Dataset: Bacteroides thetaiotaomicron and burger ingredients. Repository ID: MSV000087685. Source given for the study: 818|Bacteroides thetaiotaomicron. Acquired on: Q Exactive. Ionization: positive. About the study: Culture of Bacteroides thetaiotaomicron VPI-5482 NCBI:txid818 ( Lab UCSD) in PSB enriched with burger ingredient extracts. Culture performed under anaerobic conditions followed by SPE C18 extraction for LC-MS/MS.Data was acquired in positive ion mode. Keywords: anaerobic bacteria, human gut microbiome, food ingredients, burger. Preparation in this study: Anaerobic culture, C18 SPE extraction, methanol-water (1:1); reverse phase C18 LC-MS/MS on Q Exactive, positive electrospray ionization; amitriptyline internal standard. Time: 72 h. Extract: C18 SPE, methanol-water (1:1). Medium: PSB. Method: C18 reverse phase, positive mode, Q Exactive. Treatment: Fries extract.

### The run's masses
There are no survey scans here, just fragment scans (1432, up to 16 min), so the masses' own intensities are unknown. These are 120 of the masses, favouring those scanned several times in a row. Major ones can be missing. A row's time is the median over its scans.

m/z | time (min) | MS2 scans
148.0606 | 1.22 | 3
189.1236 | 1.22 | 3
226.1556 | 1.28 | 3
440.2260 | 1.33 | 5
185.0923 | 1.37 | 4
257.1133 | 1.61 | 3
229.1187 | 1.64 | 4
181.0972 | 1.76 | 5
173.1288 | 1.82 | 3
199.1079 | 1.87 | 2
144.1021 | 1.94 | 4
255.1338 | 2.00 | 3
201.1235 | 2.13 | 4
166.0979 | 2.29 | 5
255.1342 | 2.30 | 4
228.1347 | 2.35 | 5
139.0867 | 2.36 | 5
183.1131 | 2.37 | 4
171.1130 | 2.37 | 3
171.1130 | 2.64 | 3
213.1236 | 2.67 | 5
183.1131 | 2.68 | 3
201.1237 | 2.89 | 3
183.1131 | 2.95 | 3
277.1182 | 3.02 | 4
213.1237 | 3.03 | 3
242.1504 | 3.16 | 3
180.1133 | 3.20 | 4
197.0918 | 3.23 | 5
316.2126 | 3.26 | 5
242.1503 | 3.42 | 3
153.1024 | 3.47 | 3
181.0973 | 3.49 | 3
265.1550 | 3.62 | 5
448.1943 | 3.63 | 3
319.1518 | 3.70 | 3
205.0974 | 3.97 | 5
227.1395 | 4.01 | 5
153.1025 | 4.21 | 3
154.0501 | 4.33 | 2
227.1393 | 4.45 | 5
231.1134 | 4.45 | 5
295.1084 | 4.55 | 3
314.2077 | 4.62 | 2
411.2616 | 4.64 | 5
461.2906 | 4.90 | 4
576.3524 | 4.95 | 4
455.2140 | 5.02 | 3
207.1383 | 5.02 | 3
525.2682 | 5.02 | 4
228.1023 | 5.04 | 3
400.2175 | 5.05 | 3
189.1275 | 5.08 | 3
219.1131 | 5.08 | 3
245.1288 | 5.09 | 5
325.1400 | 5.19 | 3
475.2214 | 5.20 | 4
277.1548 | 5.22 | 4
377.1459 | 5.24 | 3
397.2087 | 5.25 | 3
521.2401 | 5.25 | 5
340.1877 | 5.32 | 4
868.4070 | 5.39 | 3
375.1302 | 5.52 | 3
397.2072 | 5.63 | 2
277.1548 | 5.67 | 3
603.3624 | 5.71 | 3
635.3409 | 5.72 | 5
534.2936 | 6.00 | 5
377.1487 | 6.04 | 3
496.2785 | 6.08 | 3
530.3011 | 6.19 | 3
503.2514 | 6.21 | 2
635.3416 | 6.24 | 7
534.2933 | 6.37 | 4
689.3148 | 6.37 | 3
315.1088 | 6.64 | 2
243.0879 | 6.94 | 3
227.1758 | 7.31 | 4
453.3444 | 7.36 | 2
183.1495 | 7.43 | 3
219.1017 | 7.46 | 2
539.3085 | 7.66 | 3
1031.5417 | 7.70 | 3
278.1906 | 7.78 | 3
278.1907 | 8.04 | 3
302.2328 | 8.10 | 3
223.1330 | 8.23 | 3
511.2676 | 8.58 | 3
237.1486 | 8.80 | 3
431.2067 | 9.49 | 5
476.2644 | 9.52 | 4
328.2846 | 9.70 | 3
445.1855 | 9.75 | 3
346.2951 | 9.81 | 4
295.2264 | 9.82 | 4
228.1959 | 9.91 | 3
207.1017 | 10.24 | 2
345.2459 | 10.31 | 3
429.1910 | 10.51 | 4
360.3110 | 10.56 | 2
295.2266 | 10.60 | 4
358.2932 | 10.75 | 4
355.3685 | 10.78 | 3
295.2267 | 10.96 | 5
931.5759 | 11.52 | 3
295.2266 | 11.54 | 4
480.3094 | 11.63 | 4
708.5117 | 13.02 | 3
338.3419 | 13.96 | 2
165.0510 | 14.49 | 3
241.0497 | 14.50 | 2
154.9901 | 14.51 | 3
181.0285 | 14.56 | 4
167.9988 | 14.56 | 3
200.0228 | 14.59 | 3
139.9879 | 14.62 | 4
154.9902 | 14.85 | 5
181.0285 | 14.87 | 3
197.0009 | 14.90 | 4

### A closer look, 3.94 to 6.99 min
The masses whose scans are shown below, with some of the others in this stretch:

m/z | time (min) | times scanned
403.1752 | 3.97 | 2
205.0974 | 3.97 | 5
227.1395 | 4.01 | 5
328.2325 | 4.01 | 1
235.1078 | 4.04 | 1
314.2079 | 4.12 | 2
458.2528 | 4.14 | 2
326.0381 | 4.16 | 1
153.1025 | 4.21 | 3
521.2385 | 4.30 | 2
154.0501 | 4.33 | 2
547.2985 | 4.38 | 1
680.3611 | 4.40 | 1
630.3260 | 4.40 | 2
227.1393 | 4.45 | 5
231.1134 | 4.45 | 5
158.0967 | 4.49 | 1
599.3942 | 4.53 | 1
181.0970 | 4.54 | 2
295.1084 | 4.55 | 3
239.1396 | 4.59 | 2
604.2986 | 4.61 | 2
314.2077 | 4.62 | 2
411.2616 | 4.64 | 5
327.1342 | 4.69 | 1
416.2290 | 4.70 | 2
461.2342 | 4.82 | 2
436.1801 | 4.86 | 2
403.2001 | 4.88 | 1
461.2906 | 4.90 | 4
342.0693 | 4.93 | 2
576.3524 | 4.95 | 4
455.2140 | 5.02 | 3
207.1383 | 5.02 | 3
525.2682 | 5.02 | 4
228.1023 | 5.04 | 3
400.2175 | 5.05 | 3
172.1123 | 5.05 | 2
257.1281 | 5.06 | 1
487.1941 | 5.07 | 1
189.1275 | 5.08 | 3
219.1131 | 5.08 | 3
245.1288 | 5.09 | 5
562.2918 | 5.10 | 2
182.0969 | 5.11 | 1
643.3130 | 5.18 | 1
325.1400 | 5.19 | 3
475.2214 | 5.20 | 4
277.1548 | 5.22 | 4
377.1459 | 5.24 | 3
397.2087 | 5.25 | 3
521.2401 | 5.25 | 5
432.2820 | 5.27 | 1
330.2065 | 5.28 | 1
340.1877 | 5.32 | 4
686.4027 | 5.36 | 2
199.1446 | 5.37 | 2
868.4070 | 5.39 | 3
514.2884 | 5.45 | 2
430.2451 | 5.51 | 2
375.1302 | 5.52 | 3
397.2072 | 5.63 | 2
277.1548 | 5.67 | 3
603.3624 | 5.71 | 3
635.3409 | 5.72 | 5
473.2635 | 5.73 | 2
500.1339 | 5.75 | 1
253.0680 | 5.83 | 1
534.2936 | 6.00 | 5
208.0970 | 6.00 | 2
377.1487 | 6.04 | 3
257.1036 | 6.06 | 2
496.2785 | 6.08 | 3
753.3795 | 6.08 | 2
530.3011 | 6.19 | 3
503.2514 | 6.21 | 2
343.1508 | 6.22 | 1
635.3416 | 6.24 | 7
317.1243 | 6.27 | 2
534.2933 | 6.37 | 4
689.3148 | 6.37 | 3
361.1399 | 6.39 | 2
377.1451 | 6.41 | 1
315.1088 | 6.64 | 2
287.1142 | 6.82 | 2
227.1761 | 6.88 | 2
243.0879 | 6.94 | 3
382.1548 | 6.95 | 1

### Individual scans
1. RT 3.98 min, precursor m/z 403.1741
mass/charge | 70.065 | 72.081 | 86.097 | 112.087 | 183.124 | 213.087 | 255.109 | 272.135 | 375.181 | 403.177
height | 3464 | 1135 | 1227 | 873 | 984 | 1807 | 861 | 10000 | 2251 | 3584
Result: Assigned ions: 272.135 C10H18N5O4+, 70.065 C4H8N+. Best ion formula, uncertain: C15H27N6O5S+. Confidence 0.64.
Possible structures for C15H28N6O6S [M+H-H2O]+ (probability):
- Arg-Asp-Met, CSCCC(NC(=O)C(CC(=O)O)NC(=O)C(N)CCCN=C(N)N)C(=O)O 0.47
- other 0.53

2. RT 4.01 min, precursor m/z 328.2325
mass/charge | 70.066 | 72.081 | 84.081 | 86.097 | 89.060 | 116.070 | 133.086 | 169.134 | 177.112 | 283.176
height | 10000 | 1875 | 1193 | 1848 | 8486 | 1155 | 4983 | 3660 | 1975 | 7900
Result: Best ion formula, uncertain: C14H34NO7+. A better scan would help confirm this. Confidence 0.52.

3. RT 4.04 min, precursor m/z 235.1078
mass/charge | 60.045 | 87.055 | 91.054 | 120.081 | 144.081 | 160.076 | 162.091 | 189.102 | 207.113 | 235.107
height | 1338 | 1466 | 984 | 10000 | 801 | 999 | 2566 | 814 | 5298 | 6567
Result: Assigned ions: 207.113 C11H15N2O2+, 120.081 C8H10N+. Tentatively CYCLO(-PHE-SER), O=C1NC(Cc2ccccc2)C(=O)NC1CO or a related isomer (C12H14N2O3, [M+H]+). Confidence 0.62.

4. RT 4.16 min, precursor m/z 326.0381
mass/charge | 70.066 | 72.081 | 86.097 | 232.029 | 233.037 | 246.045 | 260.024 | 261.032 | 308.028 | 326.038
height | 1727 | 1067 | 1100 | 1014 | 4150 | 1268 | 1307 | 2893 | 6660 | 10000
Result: Assigned product ions: 308.028 C11H10N5O2S2+, 260.024 C10H6N5O2S+, 246.045 C10H8N5OS+, 70.066 C4H8N+. [M+H]+ of C11H11N5O3S2, probably Urothion, CSc1c(C(O)CO)sc2nc3nc(N)[nH]c(=O)c3nc12. Confidence 0.76.
Possible structures for C11H11N5O3S2 [M+H]+ (probability):
- Urothion, CSc1c(C(O)CO)sc2nc3nc(N)[nH]c(=O)c3nc12 0.76
- other 0.24

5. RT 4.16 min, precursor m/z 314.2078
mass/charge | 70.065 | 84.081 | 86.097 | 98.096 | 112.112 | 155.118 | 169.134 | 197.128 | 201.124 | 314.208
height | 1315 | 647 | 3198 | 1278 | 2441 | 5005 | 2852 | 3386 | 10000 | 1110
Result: Assigned product ions: 201.124 C9H17N2O3+, 197.128 C10H17N2O2+, 155.118 C8H15N2O+, 86.097 C5H12N+. Likely formula C15H27N3O4 ([M+H]+, ion C15H28N3O4+). Confidence 0.78.

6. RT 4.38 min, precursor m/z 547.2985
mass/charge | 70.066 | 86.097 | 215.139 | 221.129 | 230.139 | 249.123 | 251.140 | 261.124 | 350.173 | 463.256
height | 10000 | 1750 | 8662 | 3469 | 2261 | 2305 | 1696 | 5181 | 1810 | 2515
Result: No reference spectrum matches. No formula scored well. Fragments with one fitting formula: 86.097 C5H12N+, 70.066 C4H8N+. Commonly read as 86.097 (leucine or isoleucine immonium), 70.066 (proline immonium), though other structures fit.

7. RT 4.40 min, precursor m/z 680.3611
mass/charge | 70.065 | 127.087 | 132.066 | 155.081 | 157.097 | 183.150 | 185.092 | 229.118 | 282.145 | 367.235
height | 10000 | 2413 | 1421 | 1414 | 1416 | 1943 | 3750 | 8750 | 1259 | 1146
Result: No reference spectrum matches. No formula scored well. Fragments with one fitting formula: 157.097 C7H13N2O2+, 155.081 C7H11N2O2+, 132.066 C5H10NO3+, 127.087 C6H11N2O+, 70.065 C4H8N+. Commonly read as 70.065 (proline immonium), though other structures fit.

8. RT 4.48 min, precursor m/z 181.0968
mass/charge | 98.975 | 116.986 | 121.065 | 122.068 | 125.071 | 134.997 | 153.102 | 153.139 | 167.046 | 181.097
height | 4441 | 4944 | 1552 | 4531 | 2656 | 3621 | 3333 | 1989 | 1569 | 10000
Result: Composition C9H13N2O2+; not identified further. A better scan would help confirm this.

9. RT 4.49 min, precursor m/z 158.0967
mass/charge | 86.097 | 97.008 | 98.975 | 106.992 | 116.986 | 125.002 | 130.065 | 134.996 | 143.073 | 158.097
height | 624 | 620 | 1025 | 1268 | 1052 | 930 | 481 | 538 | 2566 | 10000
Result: Composition C11H12N+; not identified further. Possibly formed in the source.

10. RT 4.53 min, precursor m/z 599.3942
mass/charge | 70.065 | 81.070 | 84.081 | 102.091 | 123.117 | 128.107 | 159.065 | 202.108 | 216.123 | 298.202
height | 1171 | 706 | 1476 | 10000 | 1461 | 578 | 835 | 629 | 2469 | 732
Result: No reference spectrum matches. No formula scored well. Fragments with one fitting formula: 123.117 C9H15+, 102.091 C5H12NO+, 84.081 C5H10N+, 81.070 C6H9+, 70.065 C4H8N+.

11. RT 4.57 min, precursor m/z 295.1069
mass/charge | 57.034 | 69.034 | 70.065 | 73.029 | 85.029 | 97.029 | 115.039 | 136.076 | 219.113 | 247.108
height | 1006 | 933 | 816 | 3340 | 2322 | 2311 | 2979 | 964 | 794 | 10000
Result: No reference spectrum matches. Tentative formulas, best first: C17H15N2O3+, score 0.10. Fragments with one fitting formula: 115.039 C5H7O3+, 97.029 C5H5O2+, 85.029 C4H5O2+, 73.029 C3H5O2+, 57.034 C3H5O+.

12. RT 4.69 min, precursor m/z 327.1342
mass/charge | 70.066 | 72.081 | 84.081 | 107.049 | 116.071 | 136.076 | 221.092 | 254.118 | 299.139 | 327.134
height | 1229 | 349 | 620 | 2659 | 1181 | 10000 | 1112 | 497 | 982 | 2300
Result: Assigned ions: 136.076 C8H10NO+, 116.071 C5H10NO2+, 107.049 C7H7O+, 70.066 C4H8N+. Likely O=C1NC(Cc2ccc(O)cc2)C(=O)NC1Cc1ccc(O)cc1 or a close isomer (C18H18N2O4, [M+H]+). Confidence 0.77.

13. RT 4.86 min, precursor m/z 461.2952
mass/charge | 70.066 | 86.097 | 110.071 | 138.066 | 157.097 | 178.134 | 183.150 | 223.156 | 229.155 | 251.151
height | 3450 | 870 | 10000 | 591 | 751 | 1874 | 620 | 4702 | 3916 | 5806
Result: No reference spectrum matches. No formula scored well. Fragments with one fitting formula: 157.097 C7H13N2O2+, 138.066 C6H8N3O+, 110.071 C5H8N3+, 86.097 C5H12N+, 70.066 C4H8N+. Commonly read as 110.071 (histidine immonium), 70.066 (proline immonium), though other structures fit.

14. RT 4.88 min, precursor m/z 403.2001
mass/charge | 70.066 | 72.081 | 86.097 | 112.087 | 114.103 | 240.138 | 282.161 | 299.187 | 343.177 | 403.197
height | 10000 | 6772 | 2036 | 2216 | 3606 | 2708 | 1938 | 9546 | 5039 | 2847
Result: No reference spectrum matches. No formula scored well. Fragments with one fitting formula: 114.103 C5H12N3+, 112.087 C5H10N3+, 86.097 C5H12N+, 72.081 C4H10N+, 70.066 C4H8N+. Commonly read as 86.097 (leucine or isoleucine immonium), 70.066 (proline immonium), though other structures fit.

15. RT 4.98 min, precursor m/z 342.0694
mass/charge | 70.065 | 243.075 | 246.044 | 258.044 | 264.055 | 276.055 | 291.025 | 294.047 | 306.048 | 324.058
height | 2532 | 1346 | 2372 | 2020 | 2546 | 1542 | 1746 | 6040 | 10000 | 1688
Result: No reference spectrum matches. No formula scored well. Neutral losses: H2O to 324.058, 2 H2O to 306.048. Fragments with one fitting formula: 70.065 C4H8N+. Commonly read as 70.065 (proline immonium), though other structures fit.

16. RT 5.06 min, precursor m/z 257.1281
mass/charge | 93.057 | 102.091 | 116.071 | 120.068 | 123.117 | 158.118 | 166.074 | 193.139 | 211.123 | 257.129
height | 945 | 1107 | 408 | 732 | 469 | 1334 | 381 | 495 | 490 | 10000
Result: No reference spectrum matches. No formula scored well. Neutral losses: CH2O2 to 211.123. Fragments with one fitting formula: 123.117 C9H15+, 116.071 C5H10NO2+, 102.091 C5H12NO+.

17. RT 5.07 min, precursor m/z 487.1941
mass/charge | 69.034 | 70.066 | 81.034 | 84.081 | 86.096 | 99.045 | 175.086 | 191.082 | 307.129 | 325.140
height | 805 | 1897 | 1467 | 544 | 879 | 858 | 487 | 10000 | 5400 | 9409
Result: Assigned ions: 325.140 C15H21N2O6+, 191.082 C10H11N2O2+. Likely formula C21H30N2O11 ([M+H]+, ion C21H31N2O11+). Confidence 0.77.

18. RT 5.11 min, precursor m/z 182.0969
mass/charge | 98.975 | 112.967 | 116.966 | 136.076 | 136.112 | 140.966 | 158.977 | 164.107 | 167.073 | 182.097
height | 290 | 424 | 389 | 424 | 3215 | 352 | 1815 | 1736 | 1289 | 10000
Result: Best ion formula, uncertain: C13H12N+. A better scan would help confirm this.

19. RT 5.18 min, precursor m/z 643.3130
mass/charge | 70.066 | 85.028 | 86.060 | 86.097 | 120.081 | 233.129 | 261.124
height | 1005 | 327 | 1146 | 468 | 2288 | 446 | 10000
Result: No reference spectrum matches. No formula scored well. Fragments with one fitting formula: 120.081 C8H10N+, 86.060 C4H8NO+, 70.066 C4H8N+. Commonly read as 120.081 (phenylalanine immonium), though other structures fit.

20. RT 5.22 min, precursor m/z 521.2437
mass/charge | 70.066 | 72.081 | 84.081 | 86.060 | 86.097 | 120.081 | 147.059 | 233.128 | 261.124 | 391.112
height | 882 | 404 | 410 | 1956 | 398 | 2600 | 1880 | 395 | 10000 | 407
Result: Possibly a dimer of the ion at 261.124. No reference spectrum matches. Tentative formulas, best first: C25H37N4O6S+, score 0.11. Fragments with one fitting formula: 120.081 C8H10N+, 86.060 C4H8NO+, 70.066 C4H8N+. Commonly read as 120.081 (phenylalanine immonium), though other structures fit.

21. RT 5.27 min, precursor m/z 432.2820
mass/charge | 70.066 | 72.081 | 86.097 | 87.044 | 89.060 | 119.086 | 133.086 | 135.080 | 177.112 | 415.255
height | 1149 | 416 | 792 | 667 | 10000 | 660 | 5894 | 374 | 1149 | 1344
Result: Fragment formulas: 133.086 C6H13O3+, 89.060 C4H9O2+. [M+NH4]+ of C18H38O10, probably Nonaethylene glycol, OCCOCCOCCOCCOCCOCCOCCOCCOCCO. Confidence 0.85.
Possible structures for C18H38O10 [M+NH4]+ (probability):
- Nonaethylene glycol, OCCOCCOCCOCCOCCOCCOCCOCCOCCO 0.85
- other 0.15

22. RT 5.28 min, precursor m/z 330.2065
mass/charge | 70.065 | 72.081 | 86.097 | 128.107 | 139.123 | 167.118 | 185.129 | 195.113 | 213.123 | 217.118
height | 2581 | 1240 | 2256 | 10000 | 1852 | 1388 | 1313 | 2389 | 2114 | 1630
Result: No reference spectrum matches. No formula scored well. Fragments with one fitting formula: 167.118 C9H15N2O+, 139.123 C8H15N2+, 128.107 C7H14NO+, 86.097 C5H12N+, 70.065 C4H8N+. Commonly read as 86.097 (leucine or isoleucine immonium), 70.065 (proline immonium), though other structures fit.

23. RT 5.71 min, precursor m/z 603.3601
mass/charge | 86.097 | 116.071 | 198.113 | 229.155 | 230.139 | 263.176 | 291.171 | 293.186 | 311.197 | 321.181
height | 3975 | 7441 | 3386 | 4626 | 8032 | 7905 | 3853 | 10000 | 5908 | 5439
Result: Best ion formula, uncertain: C28H51N4O10+. Confidence 0.59.

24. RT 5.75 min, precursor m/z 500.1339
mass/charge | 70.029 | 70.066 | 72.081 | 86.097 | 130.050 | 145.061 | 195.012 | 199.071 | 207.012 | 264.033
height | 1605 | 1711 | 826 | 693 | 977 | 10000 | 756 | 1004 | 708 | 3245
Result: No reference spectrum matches. Tentative formulas, best first: C20H26N3O10S+, score 0.38. Fragments with one fitting formula: 145.061 C5H9N2O3+, 130.050 C5H8NO3+, 72.081 C4H10N+, 70.066 C4H8N+, 70.029 C3H4NO+. Commonly read as 70.066 (proline immonium), though other structures fit.

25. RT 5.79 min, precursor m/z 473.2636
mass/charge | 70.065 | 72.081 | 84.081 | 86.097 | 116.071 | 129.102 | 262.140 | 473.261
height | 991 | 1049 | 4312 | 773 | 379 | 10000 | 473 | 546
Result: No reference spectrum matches. No formula scored well. Fragments with one fitting formula: 129.102 C6H13N2O+, 86.097 C5H12N+, 84.081 C5H10N+, 72.081 C4H10N+, 70.065 C4H8N+. Commonly read as 84.081 (lysine or pipecolate immonium), though other structures fit.

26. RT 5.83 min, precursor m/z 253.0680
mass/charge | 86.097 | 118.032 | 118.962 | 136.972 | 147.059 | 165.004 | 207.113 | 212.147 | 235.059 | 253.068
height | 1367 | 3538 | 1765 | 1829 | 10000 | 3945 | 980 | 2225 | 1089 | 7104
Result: Peaks explained: 165.004 C5H9O2S2+, 147.059 C5H11N2OS+, 118.032 C4H8NOS+. Likely formula C8H16N2O3S2 ([M+H]+, ion C8H17N2O3S2+). Confidence 0.89. Class: Carboxylic acids and derivatives.
Possible structures for C8H16N2O3S2 [M+H]+ (probability):
- NCCC(=O)NCCSSCCC(=O)O (in silico) 0.20
- other 0.80

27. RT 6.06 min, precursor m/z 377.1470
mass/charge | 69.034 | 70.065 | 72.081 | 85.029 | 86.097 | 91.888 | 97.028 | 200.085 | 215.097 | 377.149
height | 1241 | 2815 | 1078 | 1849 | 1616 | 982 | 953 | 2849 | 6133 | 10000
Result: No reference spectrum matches. No formula scored well. Fragments with one fitting formula: 86.097 C5H12N+, 85.029 C4H5O2+, 72.081 C4H10N+, 70.065 C4H8N+, 69.034 C4H5O+. Commonly read as 86.097 (leucine or isoleucine immonium), 70.065 (proline immonium), though other structures fit.

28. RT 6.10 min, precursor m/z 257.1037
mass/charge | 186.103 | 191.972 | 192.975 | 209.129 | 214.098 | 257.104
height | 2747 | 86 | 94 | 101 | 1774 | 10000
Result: Assigned ions: 214.098 C12H12N3O+, 186.103 C11H12N3+. [M+H]+ of C13H12N4O2, probably Lumiflavin, Cc1cc2nc3c(O)nc(=O)nc-3n(C)c2cc1C. Confidence 0.82. Class: Pteridines and derivatives.
Possible structures for C13H12N4O2 [M+H]+ (probability):
- Lumiflavin, Cc1cc2nc3c(O)nc(=O)nc-3n(C)c2cc1C 0.82
- other 0.18

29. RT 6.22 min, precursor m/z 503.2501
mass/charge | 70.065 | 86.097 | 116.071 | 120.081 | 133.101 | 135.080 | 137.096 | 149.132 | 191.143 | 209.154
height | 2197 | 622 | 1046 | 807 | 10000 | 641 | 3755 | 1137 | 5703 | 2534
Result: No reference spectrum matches. Tentative formulas, best first: C25H35N4O7+, score 0.09. Fragments with one fitting formula: 149.132 C11H17+, 137.096 C9H13O+, 133.101 C10H13+, 116.071 C5H10NO2+, 70.065 C4H8N+. Commonly read as 70.065 (proline immonium), though other structures fit.

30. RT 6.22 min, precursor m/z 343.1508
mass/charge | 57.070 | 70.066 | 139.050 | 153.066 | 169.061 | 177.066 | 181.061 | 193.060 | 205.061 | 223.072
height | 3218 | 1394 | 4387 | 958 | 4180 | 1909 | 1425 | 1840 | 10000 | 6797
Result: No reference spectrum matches. Tentative formulas, best first: C15H23N2O7+, score 0.25. Fragments with one fitting formula: 169.061 C7H9N2O3+, 153.066 C7H9N2O2+, 139.050 C6H7N2O2+, 70.066 C4H8N+, 57.070 C4H9+.

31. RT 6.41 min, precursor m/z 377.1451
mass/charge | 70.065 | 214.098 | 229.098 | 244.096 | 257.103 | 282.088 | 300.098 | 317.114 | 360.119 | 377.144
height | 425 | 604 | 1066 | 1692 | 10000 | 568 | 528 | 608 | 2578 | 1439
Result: Fragments: 360.119 C17H18N3O6+, 229.098 C13H13N2O2+. [M+H]+ of C17H20N4O6, probably Riboflavin, Cc1cc2nc3c(=O)[nH]c(=O)nc-3n(CC(O)C(O)C(O)CO)c2cc1C. Confidence 0.80.
Possible structures for C17H20N4O6 [M+H]+ (probability):
- Riboflavin, Cc1cc2nc3c(=O)[nH]c(=O)nc-3n(CC(O)C(O)C(O)CO)c2cc1C 0.80
- other 0.20

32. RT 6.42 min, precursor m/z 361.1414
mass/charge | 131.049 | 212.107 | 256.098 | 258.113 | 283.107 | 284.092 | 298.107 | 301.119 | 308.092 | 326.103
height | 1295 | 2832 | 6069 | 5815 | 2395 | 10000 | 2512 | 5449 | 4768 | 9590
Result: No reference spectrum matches. No formula scored well. Neutral losses: C2H4O2 to 301.119.

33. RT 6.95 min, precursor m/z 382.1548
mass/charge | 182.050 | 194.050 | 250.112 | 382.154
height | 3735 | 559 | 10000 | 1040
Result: Assigned product ions: 250.112 C11H16N5S+, 194.050 C7H8N5S+, 182.050 C6H8N5S+. [M+H]+ of C16H23N5O4S, probably CSc1nc(NCC=C(C)C)c2ncn(C3OC(CO)C(O)C3O)c2n1. Confidence 0.74.
Possible structures for C16H23N5O4S [M+H]+ (probability):
- CSc1nc(NCC=C(C)C)c2ncn(C3OC(CO)C(O)C3O)c2n1 0.74
- other 0.26

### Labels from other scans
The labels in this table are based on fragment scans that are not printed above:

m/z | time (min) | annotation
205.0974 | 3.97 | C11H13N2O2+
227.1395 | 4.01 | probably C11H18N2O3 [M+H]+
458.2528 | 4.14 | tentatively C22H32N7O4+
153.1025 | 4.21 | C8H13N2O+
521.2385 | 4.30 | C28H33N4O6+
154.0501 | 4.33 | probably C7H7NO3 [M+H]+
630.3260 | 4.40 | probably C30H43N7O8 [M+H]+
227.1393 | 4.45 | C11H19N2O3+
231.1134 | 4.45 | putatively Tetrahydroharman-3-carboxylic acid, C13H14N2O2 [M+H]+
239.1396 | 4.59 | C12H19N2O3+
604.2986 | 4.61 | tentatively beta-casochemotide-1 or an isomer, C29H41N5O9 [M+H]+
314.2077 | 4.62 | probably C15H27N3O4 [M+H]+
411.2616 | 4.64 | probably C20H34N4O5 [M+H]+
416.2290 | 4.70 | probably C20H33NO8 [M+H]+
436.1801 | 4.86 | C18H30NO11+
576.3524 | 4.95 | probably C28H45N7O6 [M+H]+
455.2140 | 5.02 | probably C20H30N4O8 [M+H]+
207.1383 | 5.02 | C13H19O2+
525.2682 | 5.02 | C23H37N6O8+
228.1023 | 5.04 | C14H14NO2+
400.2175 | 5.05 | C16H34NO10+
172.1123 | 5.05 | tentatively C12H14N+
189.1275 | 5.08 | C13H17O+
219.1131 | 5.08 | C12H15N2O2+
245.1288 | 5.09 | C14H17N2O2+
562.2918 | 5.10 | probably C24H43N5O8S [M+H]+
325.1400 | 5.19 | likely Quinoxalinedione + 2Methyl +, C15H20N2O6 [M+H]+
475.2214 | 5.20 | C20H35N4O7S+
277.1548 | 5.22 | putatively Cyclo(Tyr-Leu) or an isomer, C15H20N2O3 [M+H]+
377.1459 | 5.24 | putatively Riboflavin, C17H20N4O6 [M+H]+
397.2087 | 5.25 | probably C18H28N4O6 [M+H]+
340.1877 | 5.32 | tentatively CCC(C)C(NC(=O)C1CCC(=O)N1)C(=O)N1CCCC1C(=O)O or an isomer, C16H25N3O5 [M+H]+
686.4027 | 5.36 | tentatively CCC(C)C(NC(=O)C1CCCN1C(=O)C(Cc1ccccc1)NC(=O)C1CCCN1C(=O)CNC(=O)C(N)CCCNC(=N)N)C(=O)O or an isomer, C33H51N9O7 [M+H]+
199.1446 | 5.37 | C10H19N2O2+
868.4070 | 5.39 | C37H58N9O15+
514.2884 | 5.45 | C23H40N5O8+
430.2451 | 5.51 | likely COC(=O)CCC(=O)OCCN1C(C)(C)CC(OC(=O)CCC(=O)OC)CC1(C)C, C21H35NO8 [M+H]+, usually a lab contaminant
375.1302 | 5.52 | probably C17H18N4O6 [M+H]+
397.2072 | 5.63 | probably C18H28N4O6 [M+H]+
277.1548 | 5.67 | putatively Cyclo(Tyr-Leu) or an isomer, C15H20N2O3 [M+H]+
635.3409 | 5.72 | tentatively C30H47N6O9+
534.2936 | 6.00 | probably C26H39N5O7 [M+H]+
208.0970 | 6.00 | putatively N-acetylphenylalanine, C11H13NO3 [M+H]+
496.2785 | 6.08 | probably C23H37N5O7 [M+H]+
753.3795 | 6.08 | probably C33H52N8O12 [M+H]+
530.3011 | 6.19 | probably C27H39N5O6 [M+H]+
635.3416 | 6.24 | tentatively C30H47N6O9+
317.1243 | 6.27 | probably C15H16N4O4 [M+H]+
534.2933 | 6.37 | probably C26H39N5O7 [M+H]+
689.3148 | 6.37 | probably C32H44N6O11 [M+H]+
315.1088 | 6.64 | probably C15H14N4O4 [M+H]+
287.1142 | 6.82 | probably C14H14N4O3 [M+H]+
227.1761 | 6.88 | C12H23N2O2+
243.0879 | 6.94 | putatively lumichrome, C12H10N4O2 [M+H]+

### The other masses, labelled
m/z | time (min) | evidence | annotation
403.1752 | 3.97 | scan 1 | tentatively C15H27N6O5S+
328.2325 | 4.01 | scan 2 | tentatively C14H34NO7+
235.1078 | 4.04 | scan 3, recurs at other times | tentatively CYCLO(-PHE-SER) or an isomer, C12H14N2O3 [M+H]+ (perhaps background, or a peak's tail)
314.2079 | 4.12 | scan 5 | probably C15H27N3O4 [M+H]+
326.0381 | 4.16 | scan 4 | likely Urothion, C11H11N5O3S2 [M+H]+
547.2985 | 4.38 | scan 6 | unknown
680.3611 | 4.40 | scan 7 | unknown
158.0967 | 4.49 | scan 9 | probably C11H12N+
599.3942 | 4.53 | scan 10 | unknown
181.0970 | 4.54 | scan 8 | probably C9H13N2O2+
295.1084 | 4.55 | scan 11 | unknown
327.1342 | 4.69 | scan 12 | likely O=C1NC(Cc2ccc(O)cc2)C(=O)NC1Cc1ccc(O)cc1 or an isomer, C18H18N2O4 [M+H]+
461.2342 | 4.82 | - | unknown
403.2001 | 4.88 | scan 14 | unknown
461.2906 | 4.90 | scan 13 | unknown
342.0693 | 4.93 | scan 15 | unknown
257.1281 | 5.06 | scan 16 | unknown
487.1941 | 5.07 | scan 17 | probably C21H30N2O11 [M+H]+
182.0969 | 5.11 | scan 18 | tentatively C13H12N+
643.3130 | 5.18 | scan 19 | unknown
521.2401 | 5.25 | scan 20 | unknown
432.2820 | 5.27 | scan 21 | likely Nonaethylene glycol, C18H38O10 [M+NH4]+, usually a lab contaminant
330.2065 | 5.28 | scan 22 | unknown
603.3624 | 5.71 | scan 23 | tentatively C28H51N4O10+
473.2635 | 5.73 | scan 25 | unknown
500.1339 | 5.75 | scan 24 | unknown
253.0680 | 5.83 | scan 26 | probably C8H16N2O3S2 [M+H]+
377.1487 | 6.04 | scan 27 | unknown
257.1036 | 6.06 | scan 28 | likely Lumiflavin, C13H12N4O2 [M+H]+
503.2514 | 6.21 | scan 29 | unknown
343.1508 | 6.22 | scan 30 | unknown
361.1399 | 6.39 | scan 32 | unknown
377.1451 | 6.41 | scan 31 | likely Riboflavin, C17H20N4O6 [M+H]+
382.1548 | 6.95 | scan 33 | likely CSc1nc(NCC=C(C)C)c2ncn(C3OC(CO)C(O)C3O)c2n1, C16H23N5O4S [M+H]+